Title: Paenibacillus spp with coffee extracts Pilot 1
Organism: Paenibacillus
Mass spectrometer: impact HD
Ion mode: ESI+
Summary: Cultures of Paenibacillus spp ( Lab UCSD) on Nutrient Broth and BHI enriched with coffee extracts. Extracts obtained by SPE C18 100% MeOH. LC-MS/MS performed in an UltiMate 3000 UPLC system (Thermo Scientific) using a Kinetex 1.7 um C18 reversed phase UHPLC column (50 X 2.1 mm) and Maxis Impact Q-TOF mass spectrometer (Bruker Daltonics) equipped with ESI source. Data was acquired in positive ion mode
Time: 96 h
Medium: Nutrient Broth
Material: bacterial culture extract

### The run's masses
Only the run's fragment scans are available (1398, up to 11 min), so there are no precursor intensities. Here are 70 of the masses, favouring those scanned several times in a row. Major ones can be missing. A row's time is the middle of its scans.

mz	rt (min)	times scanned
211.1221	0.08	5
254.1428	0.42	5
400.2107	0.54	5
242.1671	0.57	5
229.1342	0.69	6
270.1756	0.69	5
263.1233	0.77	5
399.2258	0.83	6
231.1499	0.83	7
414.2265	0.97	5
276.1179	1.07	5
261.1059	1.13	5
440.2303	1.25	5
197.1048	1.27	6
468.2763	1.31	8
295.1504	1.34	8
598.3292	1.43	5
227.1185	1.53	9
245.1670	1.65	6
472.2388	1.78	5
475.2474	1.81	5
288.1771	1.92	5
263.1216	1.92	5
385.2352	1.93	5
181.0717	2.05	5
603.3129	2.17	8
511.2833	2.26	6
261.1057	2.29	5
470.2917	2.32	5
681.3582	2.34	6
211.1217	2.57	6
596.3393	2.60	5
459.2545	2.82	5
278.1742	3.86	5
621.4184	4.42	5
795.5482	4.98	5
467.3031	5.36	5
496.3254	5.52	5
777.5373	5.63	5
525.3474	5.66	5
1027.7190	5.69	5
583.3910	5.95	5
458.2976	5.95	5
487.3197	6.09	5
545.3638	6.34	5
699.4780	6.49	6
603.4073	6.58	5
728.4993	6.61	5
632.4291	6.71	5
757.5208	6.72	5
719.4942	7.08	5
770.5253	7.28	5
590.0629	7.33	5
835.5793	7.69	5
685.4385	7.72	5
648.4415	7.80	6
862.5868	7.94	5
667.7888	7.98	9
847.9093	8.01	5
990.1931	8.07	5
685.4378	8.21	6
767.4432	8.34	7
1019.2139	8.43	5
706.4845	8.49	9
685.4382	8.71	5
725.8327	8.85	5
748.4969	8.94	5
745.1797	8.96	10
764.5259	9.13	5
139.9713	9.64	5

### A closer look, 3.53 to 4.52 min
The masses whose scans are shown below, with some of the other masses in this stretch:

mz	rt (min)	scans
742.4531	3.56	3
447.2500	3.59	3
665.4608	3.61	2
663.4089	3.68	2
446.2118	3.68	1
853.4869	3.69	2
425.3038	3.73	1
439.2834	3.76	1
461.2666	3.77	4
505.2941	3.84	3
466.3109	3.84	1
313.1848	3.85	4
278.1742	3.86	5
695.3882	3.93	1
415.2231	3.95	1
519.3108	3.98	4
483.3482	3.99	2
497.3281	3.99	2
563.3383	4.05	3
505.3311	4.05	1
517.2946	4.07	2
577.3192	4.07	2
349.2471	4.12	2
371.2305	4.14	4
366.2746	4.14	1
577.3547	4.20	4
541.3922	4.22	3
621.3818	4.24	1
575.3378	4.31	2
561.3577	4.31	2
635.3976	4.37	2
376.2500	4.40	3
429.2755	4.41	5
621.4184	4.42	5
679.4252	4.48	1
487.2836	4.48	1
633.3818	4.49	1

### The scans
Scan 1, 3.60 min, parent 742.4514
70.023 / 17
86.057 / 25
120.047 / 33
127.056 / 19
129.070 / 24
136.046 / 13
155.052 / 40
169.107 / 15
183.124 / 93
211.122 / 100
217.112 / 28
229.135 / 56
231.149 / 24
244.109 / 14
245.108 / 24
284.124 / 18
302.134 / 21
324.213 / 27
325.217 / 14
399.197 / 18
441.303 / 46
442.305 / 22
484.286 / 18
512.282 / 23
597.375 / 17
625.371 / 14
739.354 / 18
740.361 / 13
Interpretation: Tentative composition C38H60N7O8+. This spectrum alone may not be enough to confirm it. Estimated probability 0.54.
Fragment ions: 129.070 C10H9+; 183.124 C8H15N4O+; 231.149 C14H19N2O+; 244.109 C15H16O3+•; 245.108 C17H13N2+; 284.124 C12H18N3O5+; 302.134 C12H20N3O6+; 325.217 C22H29O2+; 484.286 C21H38N7O6+; 512.282 C22H38N7O7+; 597.375 C32H49N6O5+
Possible structures for C38H59N7O8 [M+H]+ (probability): CCC(C)C(NC(=O)C(NC(=O)C1CCCN1C(=O)C(Cc1ccccc1)NC(=O)C1CCCN1C(=O)CN)C(C)CC)C(=O)NC(C(=O)O)C(C)C 0.11; CCC(C)C(NC(=O)C1CCCN1C(=O)C(Cc1ccccc1)NC(=O)C1CCCN1C(=O)CN)C(=O)NC(CC(C)C)C(=O)NC(C(=O)O)C(C)C 0.06; none of these 0.83

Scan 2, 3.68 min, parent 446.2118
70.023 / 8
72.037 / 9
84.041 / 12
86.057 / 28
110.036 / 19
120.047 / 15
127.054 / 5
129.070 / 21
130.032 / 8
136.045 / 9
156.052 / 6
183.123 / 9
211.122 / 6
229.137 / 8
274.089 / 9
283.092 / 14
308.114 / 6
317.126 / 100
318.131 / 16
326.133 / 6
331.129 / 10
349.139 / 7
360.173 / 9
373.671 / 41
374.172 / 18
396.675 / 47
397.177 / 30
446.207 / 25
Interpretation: Small ions: 129.070 C10H9+, 127.054 C10H7+. No confident formula. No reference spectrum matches.

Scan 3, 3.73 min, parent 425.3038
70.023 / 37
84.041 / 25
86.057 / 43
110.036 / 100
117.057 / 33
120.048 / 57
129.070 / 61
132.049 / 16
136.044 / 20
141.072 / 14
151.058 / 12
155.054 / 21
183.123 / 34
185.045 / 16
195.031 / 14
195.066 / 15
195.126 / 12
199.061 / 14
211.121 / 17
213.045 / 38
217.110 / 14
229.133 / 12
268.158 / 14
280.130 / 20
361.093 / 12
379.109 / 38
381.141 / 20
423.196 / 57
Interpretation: Small ions: 129.070 C10H9+. No confident formula. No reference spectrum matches.

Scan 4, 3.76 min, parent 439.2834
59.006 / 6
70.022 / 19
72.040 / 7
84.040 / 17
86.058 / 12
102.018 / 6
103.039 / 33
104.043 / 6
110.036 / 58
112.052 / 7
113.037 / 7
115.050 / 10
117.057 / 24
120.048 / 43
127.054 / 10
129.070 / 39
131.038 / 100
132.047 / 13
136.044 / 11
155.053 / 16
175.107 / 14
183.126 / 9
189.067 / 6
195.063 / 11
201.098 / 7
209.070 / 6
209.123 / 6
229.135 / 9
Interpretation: Small ions: 129.070 C10H9+, 127.054 C10H7+, 115.050 C4H7N2O2+, 103.039 C4H7O3+, 102.018 C3H4NO3+. No confident formula. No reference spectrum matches.

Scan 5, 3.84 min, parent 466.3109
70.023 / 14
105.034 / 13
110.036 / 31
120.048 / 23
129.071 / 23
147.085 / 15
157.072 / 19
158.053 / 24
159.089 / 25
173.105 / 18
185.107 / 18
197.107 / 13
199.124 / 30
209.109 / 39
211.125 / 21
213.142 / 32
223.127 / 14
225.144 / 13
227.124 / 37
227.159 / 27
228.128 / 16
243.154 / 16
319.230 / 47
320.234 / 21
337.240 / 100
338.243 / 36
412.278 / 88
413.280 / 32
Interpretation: Precursor loses 3 H2O to 412.278. Small ions: 129.071 C10H9+. No confident formula. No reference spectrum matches.

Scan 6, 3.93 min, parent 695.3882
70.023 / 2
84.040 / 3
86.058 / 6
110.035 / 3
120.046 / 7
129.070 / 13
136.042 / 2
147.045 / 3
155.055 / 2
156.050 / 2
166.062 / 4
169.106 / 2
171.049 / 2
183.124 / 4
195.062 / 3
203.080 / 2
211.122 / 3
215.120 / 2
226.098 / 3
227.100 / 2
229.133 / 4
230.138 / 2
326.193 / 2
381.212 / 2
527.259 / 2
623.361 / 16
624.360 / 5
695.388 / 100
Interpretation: Small ions: 129.070 C10H9+, 110.035 C4H4N3O+. No confident formula. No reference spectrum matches.

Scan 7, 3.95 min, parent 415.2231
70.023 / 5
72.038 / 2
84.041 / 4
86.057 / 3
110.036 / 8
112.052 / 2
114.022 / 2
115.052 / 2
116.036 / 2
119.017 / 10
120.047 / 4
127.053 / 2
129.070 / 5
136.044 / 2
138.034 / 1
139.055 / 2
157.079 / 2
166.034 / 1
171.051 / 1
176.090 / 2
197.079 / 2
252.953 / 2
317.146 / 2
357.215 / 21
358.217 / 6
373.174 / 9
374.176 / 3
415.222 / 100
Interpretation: Precursor loses C3H6 to 373.174. Small ions: 129.070 C10H9+. No confident formula. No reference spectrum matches.

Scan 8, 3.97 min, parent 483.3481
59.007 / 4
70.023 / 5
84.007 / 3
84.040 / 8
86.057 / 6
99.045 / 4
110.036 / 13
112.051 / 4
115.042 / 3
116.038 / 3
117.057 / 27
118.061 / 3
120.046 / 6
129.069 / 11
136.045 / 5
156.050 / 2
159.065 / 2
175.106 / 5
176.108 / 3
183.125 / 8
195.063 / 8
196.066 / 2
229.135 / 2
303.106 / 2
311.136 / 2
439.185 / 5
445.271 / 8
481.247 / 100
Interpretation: Tentative composition C31H47O4+. A better scan would help confirm this. Much of the strong signal is not assigned to this ion.

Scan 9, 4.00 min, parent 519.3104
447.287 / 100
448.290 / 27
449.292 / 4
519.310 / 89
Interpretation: C31H44NaO5+; most likely C31H44O5 as [M+Na]+. No structure assigned. A better scan would help confirm this. Estimated probability 0.70.
Fragment ions: 447.287 C28H40NaO3+ (loss of C3H4O2); 519.310 C31H44NaO5+ precursor

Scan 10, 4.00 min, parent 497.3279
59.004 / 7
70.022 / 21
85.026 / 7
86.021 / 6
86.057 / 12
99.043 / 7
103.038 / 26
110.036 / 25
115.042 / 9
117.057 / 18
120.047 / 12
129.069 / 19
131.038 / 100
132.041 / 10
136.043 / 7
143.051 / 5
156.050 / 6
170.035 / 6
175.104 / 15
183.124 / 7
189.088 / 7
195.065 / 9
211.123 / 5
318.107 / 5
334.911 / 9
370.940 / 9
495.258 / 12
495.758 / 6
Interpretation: Appears at about the same time as scan 9, and the two masses fit one molecule, C31H44O5, as [M+Na]+ there and [M+H]+ here. The ion is then C31H45O5+.

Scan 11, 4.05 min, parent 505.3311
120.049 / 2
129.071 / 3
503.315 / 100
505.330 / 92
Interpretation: Tentative composition C31H46NaO4+. Another ion of the same compound would help confirm this.

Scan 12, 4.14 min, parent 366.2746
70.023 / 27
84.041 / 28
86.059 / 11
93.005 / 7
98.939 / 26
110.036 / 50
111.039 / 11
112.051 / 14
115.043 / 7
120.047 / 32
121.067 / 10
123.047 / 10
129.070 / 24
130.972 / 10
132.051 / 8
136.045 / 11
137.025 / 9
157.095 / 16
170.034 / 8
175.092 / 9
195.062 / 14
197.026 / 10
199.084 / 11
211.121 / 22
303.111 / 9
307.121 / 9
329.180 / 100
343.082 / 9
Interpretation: Small ions: 129.070 C10H9+, 86.059 C4H8NO+. No confident formula. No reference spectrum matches.

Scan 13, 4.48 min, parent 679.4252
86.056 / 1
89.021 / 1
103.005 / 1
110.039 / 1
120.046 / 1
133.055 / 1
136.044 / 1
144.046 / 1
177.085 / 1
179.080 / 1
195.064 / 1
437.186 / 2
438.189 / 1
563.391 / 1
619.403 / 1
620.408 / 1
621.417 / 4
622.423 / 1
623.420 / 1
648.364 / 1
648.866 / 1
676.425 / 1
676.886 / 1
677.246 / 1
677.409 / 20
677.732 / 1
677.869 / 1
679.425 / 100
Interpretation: Tentative composition C32H64NaO13+.

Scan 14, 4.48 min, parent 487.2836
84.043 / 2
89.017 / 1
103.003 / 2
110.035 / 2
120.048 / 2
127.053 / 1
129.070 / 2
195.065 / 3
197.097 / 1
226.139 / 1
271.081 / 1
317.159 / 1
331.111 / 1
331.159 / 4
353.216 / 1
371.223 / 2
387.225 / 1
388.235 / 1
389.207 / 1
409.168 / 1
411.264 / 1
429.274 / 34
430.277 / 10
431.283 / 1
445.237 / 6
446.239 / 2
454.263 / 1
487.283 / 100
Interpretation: Precursor loses C3H6 to 445.237. Small ions: 129.070 C10H9+, 110.035 C4H4N3O+. No confident formula. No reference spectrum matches.

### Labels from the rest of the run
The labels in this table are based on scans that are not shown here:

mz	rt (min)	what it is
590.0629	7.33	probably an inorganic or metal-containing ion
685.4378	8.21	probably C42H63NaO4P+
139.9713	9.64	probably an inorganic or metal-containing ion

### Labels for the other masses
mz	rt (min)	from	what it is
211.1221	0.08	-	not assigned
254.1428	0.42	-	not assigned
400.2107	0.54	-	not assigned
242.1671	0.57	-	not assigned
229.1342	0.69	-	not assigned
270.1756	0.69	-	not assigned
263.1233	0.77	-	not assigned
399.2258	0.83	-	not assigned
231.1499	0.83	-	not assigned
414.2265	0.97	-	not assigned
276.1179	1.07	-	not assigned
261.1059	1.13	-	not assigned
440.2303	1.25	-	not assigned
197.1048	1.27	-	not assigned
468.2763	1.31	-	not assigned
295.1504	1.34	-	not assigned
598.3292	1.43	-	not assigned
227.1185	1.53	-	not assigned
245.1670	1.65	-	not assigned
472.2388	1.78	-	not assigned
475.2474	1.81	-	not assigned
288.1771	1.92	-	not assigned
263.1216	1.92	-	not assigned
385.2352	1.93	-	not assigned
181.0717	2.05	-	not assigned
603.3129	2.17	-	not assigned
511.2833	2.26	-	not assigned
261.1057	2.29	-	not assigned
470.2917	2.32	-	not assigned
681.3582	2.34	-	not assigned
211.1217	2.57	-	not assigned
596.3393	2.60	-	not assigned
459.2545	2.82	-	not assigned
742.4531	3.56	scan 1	tentatively C38H60N7O8+
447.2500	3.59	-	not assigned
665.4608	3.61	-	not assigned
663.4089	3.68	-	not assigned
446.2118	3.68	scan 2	not assigned
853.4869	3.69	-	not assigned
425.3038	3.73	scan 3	not assigned
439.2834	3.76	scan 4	not assigned
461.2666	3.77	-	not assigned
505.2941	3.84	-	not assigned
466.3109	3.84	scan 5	not assigned
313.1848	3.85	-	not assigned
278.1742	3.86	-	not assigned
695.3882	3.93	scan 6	not assigned
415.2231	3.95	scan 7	not assigned
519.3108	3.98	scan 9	probably C31H44O5 [M+Na]+
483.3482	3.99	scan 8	tentatively C31H47O4+ (the spectrum may be mixed)
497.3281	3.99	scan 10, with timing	probably [M+H]+ of the molecule that gives 519.3108 (C31H44O5)
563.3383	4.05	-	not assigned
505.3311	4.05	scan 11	tentatively C31H46NaO4+
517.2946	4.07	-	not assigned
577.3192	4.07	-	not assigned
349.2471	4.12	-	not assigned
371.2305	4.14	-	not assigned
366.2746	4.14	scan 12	not assigned
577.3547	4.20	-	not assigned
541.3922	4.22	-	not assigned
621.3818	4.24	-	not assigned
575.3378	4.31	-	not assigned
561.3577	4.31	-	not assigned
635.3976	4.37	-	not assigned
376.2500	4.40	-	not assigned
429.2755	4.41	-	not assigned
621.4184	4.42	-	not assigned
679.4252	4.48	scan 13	tentatively C32H64NaO13+
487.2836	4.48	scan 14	not assigned
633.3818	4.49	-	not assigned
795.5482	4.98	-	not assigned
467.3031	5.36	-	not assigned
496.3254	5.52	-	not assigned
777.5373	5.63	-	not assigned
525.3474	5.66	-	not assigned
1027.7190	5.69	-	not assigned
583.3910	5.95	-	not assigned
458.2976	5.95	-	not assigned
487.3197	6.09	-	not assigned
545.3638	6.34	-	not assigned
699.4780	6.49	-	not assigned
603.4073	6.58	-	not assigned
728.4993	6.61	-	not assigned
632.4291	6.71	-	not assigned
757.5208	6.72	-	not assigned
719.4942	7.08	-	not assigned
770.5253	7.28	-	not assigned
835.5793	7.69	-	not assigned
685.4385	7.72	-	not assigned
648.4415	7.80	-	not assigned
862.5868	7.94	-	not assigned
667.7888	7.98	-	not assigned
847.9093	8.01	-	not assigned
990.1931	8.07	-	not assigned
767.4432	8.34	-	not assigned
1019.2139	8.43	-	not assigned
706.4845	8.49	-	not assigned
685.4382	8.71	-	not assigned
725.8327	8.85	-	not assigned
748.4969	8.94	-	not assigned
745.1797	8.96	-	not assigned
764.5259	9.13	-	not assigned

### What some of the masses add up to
- At 3.98 min, 2 masses probably come from one molecule, C31H44O5: 519.3108 [M+Na]+ and 497.3281 [M+H]+.